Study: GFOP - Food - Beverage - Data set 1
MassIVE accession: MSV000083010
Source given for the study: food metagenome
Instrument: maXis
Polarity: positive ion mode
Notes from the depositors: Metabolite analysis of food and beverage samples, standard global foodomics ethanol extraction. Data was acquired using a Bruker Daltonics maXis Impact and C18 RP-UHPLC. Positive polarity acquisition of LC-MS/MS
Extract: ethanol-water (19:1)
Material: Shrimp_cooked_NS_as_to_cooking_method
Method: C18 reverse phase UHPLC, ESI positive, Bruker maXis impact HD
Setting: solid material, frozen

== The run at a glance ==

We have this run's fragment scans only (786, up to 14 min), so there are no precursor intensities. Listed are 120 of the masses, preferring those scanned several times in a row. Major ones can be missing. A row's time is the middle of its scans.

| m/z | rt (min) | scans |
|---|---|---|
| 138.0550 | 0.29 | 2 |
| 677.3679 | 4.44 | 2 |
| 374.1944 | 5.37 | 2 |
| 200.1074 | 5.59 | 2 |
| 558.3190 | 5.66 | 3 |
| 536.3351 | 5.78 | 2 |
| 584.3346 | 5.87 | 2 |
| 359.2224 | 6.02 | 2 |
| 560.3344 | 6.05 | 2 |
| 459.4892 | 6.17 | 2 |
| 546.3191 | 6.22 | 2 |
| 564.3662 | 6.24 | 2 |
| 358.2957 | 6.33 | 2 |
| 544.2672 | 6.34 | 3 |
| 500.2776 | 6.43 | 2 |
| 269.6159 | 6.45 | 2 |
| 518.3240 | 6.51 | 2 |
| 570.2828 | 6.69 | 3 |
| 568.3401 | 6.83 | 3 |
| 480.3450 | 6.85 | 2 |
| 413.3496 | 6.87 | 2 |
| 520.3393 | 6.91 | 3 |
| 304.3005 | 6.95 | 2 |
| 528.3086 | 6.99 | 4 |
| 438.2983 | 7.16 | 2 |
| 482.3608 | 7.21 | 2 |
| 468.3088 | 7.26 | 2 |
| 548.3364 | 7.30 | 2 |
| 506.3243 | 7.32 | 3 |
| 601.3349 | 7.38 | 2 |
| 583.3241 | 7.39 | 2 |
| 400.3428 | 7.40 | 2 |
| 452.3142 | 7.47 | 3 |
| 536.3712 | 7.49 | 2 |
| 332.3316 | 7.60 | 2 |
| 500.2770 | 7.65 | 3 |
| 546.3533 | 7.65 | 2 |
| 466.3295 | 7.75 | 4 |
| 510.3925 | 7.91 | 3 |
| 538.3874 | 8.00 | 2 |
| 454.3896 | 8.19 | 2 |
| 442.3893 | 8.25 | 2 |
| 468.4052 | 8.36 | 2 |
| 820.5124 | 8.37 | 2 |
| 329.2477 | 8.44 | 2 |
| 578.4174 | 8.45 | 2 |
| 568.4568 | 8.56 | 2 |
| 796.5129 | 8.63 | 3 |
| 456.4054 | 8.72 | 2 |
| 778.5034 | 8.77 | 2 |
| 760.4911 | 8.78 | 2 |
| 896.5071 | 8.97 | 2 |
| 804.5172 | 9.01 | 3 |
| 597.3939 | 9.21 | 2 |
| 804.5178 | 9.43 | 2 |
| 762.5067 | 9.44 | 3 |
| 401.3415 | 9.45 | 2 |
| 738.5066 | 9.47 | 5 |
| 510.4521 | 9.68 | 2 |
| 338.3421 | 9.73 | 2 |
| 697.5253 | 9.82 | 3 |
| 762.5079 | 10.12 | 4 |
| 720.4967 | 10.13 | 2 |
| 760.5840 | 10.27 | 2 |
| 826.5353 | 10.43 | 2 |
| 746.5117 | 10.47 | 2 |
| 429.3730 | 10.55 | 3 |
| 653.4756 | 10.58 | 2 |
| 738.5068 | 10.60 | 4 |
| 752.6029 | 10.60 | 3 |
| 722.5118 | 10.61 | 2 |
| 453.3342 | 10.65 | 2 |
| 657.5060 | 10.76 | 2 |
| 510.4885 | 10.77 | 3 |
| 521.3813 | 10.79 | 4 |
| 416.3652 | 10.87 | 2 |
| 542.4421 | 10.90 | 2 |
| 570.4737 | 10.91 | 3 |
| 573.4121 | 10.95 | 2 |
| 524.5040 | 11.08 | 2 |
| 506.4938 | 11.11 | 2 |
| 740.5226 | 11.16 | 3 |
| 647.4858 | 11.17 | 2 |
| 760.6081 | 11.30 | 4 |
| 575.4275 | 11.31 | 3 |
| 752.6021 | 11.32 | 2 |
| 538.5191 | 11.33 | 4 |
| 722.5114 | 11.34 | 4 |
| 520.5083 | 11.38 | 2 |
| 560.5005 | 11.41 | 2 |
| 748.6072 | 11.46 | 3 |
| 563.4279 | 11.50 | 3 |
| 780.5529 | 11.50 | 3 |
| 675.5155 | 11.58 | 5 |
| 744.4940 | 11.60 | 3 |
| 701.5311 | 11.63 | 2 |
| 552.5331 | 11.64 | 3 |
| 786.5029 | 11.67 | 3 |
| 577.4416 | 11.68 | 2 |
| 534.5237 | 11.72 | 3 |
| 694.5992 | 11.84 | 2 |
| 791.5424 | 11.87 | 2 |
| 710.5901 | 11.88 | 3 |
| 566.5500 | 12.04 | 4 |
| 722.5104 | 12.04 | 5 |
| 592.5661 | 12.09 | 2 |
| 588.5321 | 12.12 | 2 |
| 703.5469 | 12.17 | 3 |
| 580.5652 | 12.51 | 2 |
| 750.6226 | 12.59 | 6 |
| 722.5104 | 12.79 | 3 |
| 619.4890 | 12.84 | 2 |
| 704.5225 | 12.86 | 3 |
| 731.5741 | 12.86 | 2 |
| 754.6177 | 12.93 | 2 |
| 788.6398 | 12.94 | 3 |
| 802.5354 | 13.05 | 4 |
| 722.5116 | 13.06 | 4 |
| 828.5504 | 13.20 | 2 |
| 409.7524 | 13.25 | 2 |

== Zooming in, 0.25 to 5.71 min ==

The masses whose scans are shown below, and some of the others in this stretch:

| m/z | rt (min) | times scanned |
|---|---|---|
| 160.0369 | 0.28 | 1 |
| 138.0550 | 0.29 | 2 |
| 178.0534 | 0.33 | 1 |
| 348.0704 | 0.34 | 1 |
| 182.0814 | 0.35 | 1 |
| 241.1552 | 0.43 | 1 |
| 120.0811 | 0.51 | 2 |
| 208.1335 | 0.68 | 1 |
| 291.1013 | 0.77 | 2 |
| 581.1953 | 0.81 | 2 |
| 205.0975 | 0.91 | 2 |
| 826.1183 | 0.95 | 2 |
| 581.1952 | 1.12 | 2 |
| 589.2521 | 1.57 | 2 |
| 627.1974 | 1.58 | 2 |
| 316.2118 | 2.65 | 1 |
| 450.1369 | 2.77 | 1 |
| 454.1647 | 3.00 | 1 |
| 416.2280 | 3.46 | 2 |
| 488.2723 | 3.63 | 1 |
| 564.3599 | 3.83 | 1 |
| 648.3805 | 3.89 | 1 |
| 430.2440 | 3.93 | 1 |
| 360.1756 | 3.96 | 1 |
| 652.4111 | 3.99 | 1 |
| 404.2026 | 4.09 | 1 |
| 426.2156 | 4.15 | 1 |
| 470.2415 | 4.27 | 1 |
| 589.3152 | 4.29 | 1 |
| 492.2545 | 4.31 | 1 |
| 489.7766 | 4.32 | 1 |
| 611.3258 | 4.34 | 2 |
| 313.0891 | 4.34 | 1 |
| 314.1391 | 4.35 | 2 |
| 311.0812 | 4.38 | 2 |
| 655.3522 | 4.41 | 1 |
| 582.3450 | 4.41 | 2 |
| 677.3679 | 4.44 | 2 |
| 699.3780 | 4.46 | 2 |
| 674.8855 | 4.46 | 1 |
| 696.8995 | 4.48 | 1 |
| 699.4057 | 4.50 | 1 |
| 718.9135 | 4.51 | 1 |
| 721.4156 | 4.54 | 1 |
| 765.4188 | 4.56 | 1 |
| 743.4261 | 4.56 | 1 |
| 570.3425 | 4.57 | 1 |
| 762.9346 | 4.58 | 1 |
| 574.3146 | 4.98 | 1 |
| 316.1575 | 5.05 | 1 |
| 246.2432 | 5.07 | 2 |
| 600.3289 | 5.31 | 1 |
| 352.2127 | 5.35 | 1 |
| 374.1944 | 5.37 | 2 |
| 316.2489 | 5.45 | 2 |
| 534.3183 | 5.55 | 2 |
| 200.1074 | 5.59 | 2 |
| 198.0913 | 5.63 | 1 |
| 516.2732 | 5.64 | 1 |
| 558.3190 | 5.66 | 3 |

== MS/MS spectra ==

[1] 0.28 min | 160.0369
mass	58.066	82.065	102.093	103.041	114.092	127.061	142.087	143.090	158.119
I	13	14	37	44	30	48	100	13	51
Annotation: Ion formula C7H7NNaO2+; adduct and structure open. This ion alone may not settle the call.

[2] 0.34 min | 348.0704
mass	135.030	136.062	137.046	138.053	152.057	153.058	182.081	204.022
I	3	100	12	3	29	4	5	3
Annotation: Likely 3'-AMP, Nc1ncnc2c1ncn2C1OC(CO)C(OP(=O)(O)O)C1O or a close isomer (C10H14N5O7P, [M+H]+). Class: Purine nucleotides.
Candidates for C10H14N5O7P [M+H]+, with the chance of each: 3'-AMP, Nc1ncnc2c1ncn2C1OC(CO)C(OP(=O)(O)O)C1O (42%) | 2'-Adenylic acid, Nc1ncnc2c1ncn2C1OC(CO)C(O)C1OP(=O)(O)O (14%) | adenosine 5'-monophosphate, Nc1ncnc2c1ncn2C1OC(COP(=O)(O)O)C(O)C1O (5%) | none of these (39%)
Peak formulas, by exact mass: 152.057: C5H6N5O+ | 137.046: C5H5N4O+

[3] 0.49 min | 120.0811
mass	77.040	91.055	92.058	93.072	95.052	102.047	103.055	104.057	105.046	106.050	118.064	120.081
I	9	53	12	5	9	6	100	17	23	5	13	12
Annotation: Ion formula C8H10N+; adduct and structure open. This scan alone may not settle the call.
Peak formulas, by exact mass: 120.081: precursor | 103.055: C8H7+ | 91.055: C7H7+

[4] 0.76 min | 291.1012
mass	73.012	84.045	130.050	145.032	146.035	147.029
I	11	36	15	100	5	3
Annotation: [M+H]+, C11H18N2O5S, C=CCSCC(NC(=O)CCC(N)C(=O)O)C(=O)O, Glutamyl-S-allylcysteine [level 2].
Peak formulas, by exact mass: 145.032: C6H9O2S+ | 130.050: C5H8NO3+ | 84.045: C4H6NO+

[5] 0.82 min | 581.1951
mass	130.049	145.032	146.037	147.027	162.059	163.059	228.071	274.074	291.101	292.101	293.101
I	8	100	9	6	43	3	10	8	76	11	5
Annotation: Appears at about the same time as scan 4, and together they fit one molecule, C11H18N2O5S, as [M+H]+ there and [2M+H]+ here. That would make the ion C22H37N4O10S2+.
Peak formulas, by exact mass: 293.101: C19H17OS+ | 292.101: C15H18NO3S+ | 162.059: C6H12NO2S+ | 147.027: C9H7S+ | 145.032: C6H9O2S+ | 130.049: C5H8NO3+

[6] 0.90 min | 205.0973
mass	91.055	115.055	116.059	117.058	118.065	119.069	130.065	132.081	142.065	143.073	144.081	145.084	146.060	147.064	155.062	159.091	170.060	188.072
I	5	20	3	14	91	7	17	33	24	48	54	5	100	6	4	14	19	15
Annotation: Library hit: Tryptophan; C11H12N2O2; [M+H]+; c1cccc2[nH]cc(CC(N)C(=O)O)c12.
Peak formulas, by exact mass: 188.072: C11H10NO2+ | 170.060: C11H8NO+ | 159.091: C10H11N2+ tryptophan immonium | 146.060: C9H8NO+ | 144.081: C10H10N+ | 143.073: C10H9N+• | 142.065: C10H8N+ | 132.081: C9H10N+ | 130.065: C9H8N+ indolylmethyl (quinolinium) | 118.065: C8H8N+ | 117.058: C8H7N+• | 115.055: C9H7+ | 91.055: C7H7+

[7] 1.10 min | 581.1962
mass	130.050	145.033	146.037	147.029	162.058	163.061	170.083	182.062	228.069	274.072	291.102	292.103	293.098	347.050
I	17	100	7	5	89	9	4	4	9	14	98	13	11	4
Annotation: Ion formula C22H37N4O10S2+; adduct and structure open. Class: Carboxylic acids and derivatives.
Peak formulas, by exact mass: 293.098: C10H17N2O8+ | 292.103: C11H18NO8+ | 162.058: C6H12NO2S+ | 145.033: C6H9O2S+ | 130.050: C5H8NO3+

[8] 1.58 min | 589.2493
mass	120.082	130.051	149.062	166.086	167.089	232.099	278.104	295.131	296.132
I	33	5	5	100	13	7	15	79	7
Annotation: Ion formula C28H37N4O10+; adduct and structure open. Class: Carboxylic acids and derivatives.
Peak formulas, by exact mass: 295.131: C17H17N3O2+• | 278.104: C14H16NO5+ | 166.086: C9H12NO2+ | 120.082: C8H10N+

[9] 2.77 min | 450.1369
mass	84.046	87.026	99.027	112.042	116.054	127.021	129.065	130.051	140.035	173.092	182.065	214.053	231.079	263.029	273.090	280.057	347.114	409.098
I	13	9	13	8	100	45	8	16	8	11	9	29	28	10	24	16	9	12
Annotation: [M+H]+ of C17H27N3O7S2; a weak lead is CC=CSCC(NC(=O)CCC(N)C(=O)O)C(=O)NC(CS(=O)C=CC)C(=O)O or something close to it. Class: Carboxylic acids and derivatives.
Peak formulas, by exact mass: 409.098: C14H23N3O7S2+• | 263.029: C9H13NO4S2+• | 214.053: C9H12NO3S+ | 173.092: C7H13N2O3+ | 140.035: C6H6NO3+ | 127.021: C6H7OS+ | 116.054: C5H10NS+ | 99.027: C5H7S+ | 87.026: C4H7S+

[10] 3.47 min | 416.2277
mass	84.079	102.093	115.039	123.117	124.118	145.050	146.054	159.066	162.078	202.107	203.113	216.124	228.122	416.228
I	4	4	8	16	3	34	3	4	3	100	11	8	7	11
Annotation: Ion C20H34NO8+, likely [M+H]+ of C20H33NO8; structure open.
Candidates for C20H33NO8 [M+H]+, with the chance of each: COC(=O)CCC(=O)OC1CC(C)(C)N(CCOC(=O)CCC(=O)O)C(C)(C)C1 (in silico) (21%) | none of these (79%)
Peak formulas, by exact mass: 416.228: precursor | 216.124: C10H18NO4+ | 202.107: C9H16NO4+ | 159.066: C7H11O4+ | 145.050: C6H9O4+ | 123.117: C9H15+ | 115.039: C5H7O3+

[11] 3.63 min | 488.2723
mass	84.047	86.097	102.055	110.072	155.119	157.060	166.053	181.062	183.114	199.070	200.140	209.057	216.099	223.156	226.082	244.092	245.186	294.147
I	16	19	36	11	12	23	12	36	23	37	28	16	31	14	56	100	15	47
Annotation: Ion C21H38N5O8+, likely [M+H]+ of C21H37N5O8; structure open. Class: Polypeptides.
Candidates for C21H37N5O8 [M+H]+, with the chance of each: CC(C)CC(NC(=O)C(CC(C)C)NC(=O)C(CC(N)=O)NC(=O)C(N)CCC(=O)O)C(=O)O (in silico) (6%) | CCC(C)C(NC(=O)C(CC(N)=O)NC(=O)C(N)CCC(=O)O)C(=O)NC(CC(C)C)C(=O)O (in silico) (5%) | CCC(C)C(NC(=O)C(CC(C)C)NC(=O)C(CC(N)=O)NC(=O)C(N)CCC(=O)O)C(=O)O (in silico) (3%) | none of these (86%)
Peak formulas, by exact mass: 294.147: C16H22O5+• | 245.186: C12H25N2O3+ | 226.082: C9H12N3O4+ | 223.156: C11H19N4O+ | 209.057: C9H9N2O4+ | 200.140: C9H18N3O2+ | 199.070: C6H9N5O3+• | 183.114: C9H15N2O2+ | 181.062: C8H9N2O3+ | 166.053: C11H6N2+• | 157.060: C6H9N2O3+ | 155.119: C8H15N2O+ | 110.072: C5H8N3+ | 102.055: C4H8NO2+ | 86.097: C5H12N+

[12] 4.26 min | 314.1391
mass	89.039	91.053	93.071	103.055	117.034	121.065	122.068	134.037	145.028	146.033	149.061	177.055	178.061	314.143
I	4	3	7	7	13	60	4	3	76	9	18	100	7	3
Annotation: feruloyltyramine, C18H19NO4, [M+H]+, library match (level 2). SMILES COc1cc(C=CC(O)=NCCc2ccc(O)cc2)ccc1O No standard was run, so an isomer is possible.
Peak formulas, by exact mass: 314.143: precursor | 177.055: C10H9O3+ | 149.061: C9H9O2+ | 145.028: C9H5O2+ | 121.065: C8H9O+ | 117.034: C8H5O+ | 103.055: C8H7+ | 89.039: C7H5+

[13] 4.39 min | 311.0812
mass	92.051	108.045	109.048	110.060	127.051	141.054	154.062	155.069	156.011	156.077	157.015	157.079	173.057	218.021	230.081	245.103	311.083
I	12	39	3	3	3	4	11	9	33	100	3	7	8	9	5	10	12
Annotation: Ion formula C12H15N4O4S+; adduct and structure open. Class: Benzene and substituted derivatives.
Peak formulas, by exact mass: 311.083: precursor | 156.077: C6H10N3O2+ | 156.011: C6H6NO2S+ | 154.062: C6H8N3O2+ | 108.045: C6H6NO+

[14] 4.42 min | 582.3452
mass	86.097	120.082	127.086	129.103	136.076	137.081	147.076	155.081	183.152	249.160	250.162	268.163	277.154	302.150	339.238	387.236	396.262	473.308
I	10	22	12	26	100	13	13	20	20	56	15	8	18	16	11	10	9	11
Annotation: Low-mass fragments fit 155.081 C7H11N2O2+, 136.076 C8H10NO+, 129.103 C6H13N2O+, 86.097 C5H12N+.

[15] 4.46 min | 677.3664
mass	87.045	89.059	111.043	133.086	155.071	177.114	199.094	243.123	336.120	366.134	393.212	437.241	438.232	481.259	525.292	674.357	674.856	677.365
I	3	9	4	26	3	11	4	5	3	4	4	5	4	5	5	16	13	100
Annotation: Ion C36H49N6O7+, likely [M+H]+ of C36H48N6O7; structure open. This scan alone may not settle the call.
Candidates for C36H48N6O7 [M+H]+, with the chance of each: CCC(C)C(N)C(=O)NC(C(=O)NC(Cc1ccc(O)cc1)C(=O)N1CCCC1C(=O)NC(Cc1c[nH]c2ccccc12)C(=O)O)C(C)C (16%) | CCC(C)C(NC(=O)C(N)C(C)C)C(=O)NC(Cc1ccc(O)cc1)C(=O)N1CCCC1C(=O)NC(Cc1c[nH]c2ccccc12)C(=O)O (in silico) (11%) | none of these (73%)
Peak formulas, by exact mass: 438.232: C29H30N2O2+• | 437.241: C21H33N4O6+ | 366.134: C21H20NO5+ | 336.120: C15H18N3O6+ | 243.123: C12H19O5+ | 199.094: C6H11N6O2+ | 155.071: C8H11O3+ | 87.045: C4H7O2+

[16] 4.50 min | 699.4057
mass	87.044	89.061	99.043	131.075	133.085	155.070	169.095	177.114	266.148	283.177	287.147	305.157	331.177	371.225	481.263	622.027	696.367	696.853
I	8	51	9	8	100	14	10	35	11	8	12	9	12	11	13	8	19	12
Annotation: Low-mass fragments fit 155.070 C8H11O3+, 87.044 C4H7O2+.

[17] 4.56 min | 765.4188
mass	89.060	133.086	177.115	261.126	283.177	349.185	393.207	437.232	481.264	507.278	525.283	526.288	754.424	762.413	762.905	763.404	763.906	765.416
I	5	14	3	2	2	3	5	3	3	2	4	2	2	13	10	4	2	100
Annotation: Low-mass fragments fit 133.086 C6H13O3+, 89.060 C4H9O2+.

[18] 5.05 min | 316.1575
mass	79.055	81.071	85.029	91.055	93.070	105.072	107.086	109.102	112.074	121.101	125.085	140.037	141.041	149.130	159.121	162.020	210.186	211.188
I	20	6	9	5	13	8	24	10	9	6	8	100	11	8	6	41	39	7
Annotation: Best ion formula, uncertain: C15H26NO4S+. This scan alone may not settle the call.
Peak formulas, by exact mass: 210.186: C13H24NO+ | 159.121: C9H19S+ | 140.037: C3H10NO3S+ | 121.101: C9H13+ | 109.102: C8H13+ | 107.086: C8H11+ | 93.070: C7H9+ | 91.055: C7H7+ | 85.029: C4H5O2+

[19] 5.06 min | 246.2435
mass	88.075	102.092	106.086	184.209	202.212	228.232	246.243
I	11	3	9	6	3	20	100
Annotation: Ion formula C14H32NO2+; adduct and structure open.
Peak formulas, by exact mass: 246.243: precursor | 228.232: C14H30NO+

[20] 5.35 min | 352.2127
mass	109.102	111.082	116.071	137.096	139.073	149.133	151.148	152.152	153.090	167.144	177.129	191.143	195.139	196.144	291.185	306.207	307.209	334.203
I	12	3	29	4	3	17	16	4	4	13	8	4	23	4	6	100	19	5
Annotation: Ion C19H30NO5+, likely [M+H]+ of C19H29NO5; structure open. Class: Carboxylic acids and derivatives.
Peak formulas, by exact mass: 334.203: C19H28NO4+ | 306.207: C18H28NO3+ | 195.139: C12H19O2+ | 191.143: C13H19O+ | 177.129: C12H17O+ | 167.144: C11H19O+ | 151.148: C11H19+ | 149.133: C11H17+ | 137.096: C9H13O+ | 116.071: C5H10NO2+ | 109.102: C8H13+

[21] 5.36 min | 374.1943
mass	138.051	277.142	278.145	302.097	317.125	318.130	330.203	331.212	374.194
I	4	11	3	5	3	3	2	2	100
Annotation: Elutes with scan 20, and the two masses fit one molecule, C19H29NO5, as [M+H]+ there and [M+Na]+ here. So this ion is probably C19H29NNaO5+.

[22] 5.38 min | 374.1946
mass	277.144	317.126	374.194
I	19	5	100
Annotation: Appears at about the same time as scan 20, and the two masses fit one molecule, C19H29NO5, as [M+H]+ there and [M+Na]+ here. The ion is then C19H29NNaO5+.
Peak formulas, by exact mass: 374.194: precursor | 277.144: C16H21O4+

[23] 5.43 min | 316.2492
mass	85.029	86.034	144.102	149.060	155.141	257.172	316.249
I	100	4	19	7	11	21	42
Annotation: Ion formula C17H34NO4+; adduct and structure open. Class: Fatty Acyls.
Peak formulas, by exact mass: 316.249: precursor | 149.060: C9H9O2+ | 144.102: C7H14NO2+ | 85.029: C4H5O2+

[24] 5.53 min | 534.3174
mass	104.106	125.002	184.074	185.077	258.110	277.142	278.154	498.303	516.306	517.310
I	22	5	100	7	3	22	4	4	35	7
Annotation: Tentatively the lipid PC 18:2 (C26H48NO8P, [M+H]+). This scan alone may not settle the call.
Peak formulas, by exact mass: 278.154: C19H20NO+ | 104.106: C5H14NO+

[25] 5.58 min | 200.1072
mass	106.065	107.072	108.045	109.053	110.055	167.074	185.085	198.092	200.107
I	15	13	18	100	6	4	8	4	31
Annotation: [M+H]+ of C13H13NO; a weak lead is 3-(4-methylanilino)phenol, Cc1ccc(Nc2cccc(O)c2)cc1 or something close to it. Class: Benzene and substituted derivatives.
Peak formulas, by exact mass: 200.107: precursor | 109.053: C6H7NO+• | 108.045: C6H6NO+ | 107.072: C7H9N+• | 106.065: C7H8N+

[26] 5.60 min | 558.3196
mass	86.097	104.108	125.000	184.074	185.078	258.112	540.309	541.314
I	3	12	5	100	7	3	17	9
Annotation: Ion C28H49NO8P+, likely [M+H]+ of C28H48NO8P; structure open.
Peak formulas, by exact mass: 540.309: C28H47NO7P+ | 125.000: C2H6O4P+ | 104.108: C5H14NO+

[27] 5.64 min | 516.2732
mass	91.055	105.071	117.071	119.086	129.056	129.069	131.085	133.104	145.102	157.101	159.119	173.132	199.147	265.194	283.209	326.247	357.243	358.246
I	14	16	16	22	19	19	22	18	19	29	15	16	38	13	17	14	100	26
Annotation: Low-mass fragments fit 157.101 C12H13+, 119.086 C9H11+, 105.071 C8H9+.

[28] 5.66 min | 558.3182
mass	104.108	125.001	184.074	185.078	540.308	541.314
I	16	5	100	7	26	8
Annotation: Ion C28H49NO8P+, likely [M+H]+ of C28H48NO8P; structure open. Class: Glycerophospholipids.
Peak formulas, by exact mass: 540.308: C28H47NO7P+ | 104.108: C5H14NO+

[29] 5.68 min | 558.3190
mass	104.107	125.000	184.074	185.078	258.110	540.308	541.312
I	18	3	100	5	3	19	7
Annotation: Ion C28H49NO8P+, likely [M+H]+ of C28H48NO8P; structure open. Class: Glycerophospholipids.
Peak formulas, by exact mass: 540.308: C28H47NO7P+ | 104.107: C5H14NO+

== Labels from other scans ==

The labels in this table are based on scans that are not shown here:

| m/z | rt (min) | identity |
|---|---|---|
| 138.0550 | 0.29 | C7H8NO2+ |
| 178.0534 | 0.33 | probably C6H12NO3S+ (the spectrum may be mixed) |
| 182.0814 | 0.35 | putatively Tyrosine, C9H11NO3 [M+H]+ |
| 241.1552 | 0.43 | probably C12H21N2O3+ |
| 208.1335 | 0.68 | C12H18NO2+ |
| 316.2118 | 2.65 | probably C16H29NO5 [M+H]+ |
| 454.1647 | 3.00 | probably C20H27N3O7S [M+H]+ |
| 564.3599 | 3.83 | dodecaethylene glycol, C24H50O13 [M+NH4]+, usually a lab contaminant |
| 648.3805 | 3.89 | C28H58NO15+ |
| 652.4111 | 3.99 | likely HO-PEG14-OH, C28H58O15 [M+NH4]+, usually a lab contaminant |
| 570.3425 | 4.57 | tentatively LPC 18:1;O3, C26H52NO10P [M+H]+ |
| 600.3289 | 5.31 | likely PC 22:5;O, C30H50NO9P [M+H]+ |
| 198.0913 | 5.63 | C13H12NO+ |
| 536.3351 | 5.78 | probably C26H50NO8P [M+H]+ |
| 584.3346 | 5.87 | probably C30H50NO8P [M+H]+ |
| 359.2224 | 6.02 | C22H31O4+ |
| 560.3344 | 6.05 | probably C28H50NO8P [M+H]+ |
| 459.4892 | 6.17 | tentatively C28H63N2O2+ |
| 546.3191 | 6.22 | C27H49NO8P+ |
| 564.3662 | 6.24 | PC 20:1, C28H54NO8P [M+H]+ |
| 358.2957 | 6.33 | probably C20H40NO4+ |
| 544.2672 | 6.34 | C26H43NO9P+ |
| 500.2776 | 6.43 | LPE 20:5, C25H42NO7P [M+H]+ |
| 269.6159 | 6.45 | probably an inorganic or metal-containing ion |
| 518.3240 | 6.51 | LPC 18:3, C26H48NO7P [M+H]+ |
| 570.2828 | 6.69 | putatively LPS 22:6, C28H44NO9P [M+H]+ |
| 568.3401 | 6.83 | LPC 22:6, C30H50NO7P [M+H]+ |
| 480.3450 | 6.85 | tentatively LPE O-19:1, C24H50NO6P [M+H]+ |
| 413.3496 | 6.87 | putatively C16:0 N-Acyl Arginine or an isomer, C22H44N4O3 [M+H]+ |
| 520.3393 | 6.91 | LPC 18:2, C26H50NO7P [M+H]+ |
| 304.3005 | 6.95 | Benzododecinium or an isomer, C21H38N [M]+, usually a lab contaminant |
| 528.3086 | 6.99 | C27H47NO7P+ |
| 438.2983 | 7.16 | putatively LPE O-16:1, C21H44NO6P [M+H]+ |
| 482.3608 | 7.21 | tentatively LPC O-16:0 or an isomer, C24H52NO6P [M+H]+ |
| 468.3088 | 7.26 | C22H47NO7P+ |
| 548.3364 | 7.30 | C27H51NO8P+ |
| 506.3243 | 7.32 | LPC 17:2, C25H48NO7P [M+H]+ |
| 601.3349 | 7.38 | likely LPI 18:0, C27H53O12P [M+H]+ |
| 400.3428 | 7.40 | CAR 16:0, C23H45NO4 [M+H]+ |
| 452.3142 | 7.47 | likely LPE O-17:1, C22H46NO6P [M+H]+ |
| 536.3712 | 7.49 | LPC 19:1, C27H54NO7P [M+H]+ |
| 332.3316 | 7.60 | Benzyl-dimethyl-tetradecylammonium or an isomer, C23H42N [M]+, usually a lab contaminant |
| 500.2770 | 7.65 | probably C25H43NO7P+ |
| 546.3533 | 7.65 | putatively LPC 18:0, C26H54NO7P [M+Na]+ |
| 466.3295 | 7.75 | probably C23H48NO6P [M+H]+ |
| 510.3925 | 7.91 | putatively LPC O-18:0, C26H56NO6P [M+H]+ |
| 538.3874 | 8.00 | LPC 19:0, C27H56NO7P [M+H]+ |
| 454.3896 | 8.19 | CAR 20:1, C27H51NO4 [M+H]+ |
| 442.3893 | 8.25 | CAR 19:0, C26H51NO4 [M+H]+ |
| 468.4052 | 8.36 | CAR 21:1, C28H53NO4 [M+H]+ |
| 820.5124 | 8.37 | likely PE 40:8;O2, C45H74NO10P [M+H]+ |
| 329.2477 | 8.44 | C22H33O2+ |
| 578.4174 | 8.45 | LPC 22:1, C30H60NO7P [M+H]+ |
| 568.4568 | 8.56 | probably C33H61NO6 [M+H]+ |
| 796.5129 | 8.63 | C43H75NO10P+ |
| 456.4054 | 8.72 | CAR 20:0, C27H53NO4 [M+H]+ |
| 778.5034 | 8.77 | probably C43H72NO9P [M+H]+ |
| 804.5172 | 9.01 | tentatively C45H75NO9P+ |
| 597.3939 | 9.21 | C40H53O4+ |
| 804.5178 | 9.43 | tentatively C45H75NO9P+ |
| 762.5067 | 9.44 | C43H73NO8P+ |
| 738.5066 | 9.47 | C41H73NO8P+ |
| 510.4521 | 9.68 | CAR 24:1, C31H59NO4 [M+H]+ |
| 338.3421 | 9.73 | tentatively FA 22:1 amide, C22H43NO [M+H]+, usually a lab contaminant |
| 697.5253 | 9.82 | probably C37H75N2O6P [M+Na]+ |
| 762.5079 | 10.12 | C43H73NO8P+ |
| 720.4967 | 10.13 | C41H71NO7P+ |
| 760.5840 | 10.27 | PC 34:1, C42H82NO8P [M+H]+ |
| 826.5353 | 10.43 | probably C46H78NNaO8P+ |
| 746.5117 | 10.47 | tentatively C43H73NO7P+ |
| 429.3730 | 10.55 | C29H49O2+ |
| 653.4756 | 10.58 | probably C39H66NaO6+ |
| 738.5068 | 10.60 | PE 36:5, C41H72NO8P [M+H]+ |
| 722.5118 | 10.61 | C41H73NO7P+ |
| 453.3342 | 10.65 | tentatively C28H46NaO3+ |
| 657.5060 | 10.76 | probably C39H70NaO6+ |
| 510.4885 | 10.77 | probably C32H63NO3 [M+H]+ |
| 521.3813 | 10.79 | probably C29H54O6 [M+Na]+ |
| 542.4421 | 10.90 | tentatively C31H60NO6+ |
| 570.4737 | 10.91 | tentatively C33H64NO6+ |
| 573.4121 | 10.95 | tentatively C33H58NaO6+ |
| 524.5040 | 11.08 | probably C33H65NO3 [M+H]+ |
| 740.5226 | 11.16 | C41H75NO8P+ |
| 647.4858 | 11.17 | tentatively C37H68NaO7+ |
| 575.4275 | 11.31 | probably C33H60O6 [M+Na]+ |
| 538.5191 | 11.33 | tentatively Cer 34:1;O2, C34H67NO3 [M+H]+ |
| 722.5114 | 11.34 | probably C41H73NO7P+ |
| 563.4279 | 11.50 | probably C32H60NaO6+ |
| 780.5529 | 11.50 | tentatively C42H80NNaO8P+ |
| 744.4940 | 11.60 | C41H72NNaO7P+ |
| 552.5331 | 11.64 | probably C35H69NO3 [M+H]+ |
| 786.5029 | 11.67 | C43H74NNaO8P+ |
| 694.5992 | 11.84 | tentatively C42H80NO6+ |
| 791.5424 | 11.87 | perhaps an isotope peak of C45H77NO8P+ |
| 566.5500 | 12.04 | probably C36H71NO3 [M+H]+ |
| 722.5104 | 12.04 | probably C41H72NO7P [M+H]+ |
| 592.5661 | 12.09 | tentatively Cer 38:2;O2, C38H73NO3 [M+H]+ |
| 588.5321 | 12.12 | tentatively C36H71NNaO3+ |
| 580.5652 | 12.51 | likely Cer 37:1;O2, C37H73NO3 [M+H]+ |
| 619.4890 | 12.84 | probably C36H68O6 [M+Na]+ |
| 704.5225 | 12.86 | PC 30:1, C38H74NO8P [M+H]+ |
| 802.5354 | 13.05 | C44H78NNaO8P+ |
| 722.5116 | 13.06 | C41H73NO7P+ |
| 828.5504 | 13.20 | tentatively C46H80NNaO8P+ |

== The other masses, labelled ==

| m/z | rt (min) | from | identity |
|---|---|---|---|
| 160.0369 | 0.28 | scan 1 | probably C7H7NNaO2+ |
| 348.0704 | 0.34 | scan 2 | likely 3'-AMP or an isomer, C10H14N5O7P [M+H]+ |
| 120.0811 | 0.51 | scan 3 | probably C8H10N+ |
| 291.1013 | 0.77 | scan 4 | putatively Glutamyl-S-allylcysteine, C11H18N2O5S [M+H]+ |
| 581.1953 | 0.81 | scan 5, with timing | probably [2M+H]+ of the molecule that gives 291.1013 (putatively Glutamyl-S-allylcysteine) |
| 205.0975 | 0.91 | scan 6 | putatively Tryptophan, C11H12N2O2 [M+H]+ |
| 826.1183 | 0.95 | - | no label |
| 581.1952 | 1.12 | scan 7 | C22H37N4O10S2+ |
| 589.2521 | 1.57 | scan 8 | C28H37N4O10+ |
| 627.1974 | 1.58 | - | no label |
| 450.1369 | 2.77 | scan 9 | tentatively CC=CSCC(NC(=O)CCC(N)C(=O)O)C(=O)NC(CS(=O)C=CC)C(=O)O or an isomer, C17H27N3O7S2 [M+H]+ |
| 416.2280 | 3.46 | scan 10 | probably C20H33NO8 [M+H]+ |
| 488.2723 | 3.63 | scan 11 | probably C21H37N5O8 [M+H]+ |
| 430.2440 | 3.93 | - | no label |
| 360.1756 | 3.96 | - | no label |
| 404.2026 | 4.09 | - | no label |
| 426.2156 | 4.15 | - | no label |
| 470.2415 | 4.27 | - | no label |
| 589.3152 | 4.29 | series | probably a PEG-type polymer or detergent, in a series 44.026 Da apart in neutral mass |
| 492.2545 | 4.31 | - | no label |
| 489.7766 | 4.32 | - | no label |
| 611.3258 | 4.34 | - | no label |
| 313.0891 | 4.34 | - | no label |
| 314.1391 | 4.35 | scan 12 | putatively feruloyltyramine, C18H19NO4 [M+H]+ |
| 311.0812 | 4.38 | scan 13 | C12H15N4O4S+ |
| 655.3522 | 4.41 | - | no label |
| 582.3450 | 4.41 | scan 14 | no label |
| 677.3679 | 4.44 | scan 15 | probably C36H48N6O7 [M+H]+ |
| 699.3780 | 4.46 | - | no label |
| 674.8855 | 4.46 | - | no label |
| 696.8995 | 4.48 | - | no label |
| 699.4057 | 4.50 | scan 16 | no label |
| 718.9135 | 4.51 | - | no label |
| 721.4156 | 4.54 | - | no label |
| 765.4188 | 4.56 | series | probably a PEG-type polymer or detergent, in a series 44.026 Da apart in neutral mass |
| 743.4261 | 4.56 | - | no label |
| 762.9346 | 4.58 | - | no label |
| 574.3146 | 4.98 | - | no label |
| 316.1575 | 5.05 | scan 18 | tentatively C15H26NO4S+ |
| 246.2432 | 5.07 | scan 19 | C14H32NO2+ |
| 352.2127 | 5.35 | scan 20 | probably C19H29NO5 [M+H]+ |
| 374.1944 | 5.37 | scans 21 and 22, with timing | probably [M+Na]+ of the molecule that gives 352.2127 (C19H29NO5) |
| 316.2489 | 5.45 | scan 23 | C17H34NO4+ |
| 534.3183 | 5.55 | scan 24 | tentatively PC 18:2, C26H48NO8P [M+H]+ |
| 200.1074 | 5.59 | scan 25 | tentatively 3-(4-methylanilino)phenol or an isomer, C13H13NO [M+H]+ |
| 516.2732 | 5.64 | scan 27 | no label |
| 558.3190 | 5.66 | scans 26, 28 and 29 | probably C28H48NO8P [M+H]+ |
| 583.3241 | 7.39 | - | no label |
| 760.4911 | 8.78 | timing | probably [M+H-H2O]+ of the molecule that gives 778.5034 (C43H72NO9P) |
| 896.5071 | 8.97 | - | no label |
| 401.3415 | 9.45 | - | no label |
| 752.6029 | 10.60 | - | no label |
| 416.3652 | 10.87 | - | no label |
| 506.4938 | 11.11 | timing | probably [M+H-H2O]+ of the molecule that gives 524.5040 (C33H65NO3) |
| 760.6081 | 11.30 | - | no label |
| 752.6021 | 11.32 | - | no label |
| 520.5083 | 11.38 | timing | probably [M+H-H2O]+ of the molecule that gives 538.5191 (tentatively Cer 34:1;O2) |
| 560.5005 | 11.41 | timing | probably [M+Na]+ of the molecule that gives 538.5191 (tentatively Cer 34:1;O2) |
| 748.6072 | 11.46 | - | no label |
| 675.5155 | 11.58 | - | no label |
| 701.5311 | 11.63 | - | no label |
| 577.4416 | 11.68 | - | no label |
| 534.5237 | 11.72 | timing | probably [M+H-H2O]+ of the molecule that gives 552.5331 (C35H69NO3) |
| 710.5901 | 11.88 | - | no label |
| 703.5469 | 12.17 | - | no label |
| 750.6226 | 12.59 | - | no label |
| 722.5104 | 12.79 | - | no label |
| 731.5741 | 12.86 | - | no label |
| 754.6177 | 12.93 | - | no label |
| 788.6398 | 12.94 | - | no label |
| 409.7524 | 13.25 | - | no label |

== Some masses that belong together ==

- At 0.77 min, 2 masses probably come from one molecule, putatively Glutamyl-S-allylcysteine (C11H18N2O5S): 291.1013 [M+H]+ and 581.1953 [2M+H]+.
- At 5.35 min, 2 masses probably come from one molecule, C19H29NO5: 352.2127 [M+H]+ and 374.1944 [M+Na]+.
- At 8.77 min, 2 masses probably come from one molecule, C43H72NO9P: 778.5034 [M+H]+ and 760.4911 [M+H-H2O]+.
- At 11.08 min, 2 masses probably come from one molecule, C33H65NO3: 524.5040 [M+H]+ and 506.4938 [M+H-H2O]+.
- At 11.33 min, 3 masses probably come from one molecule, tentatively Cer 34:1;O2 (C34H67NO3): 538.5191 [M+H]+, 560.5005 [M+Na]+ and 520.5083 [M+H-H2O]+.
- At 11.64 min, 2 masses probably come from one molecule, C35H69NO3: 552.5331 [M+H]+ and 534.5237 [M+H-H2O]+.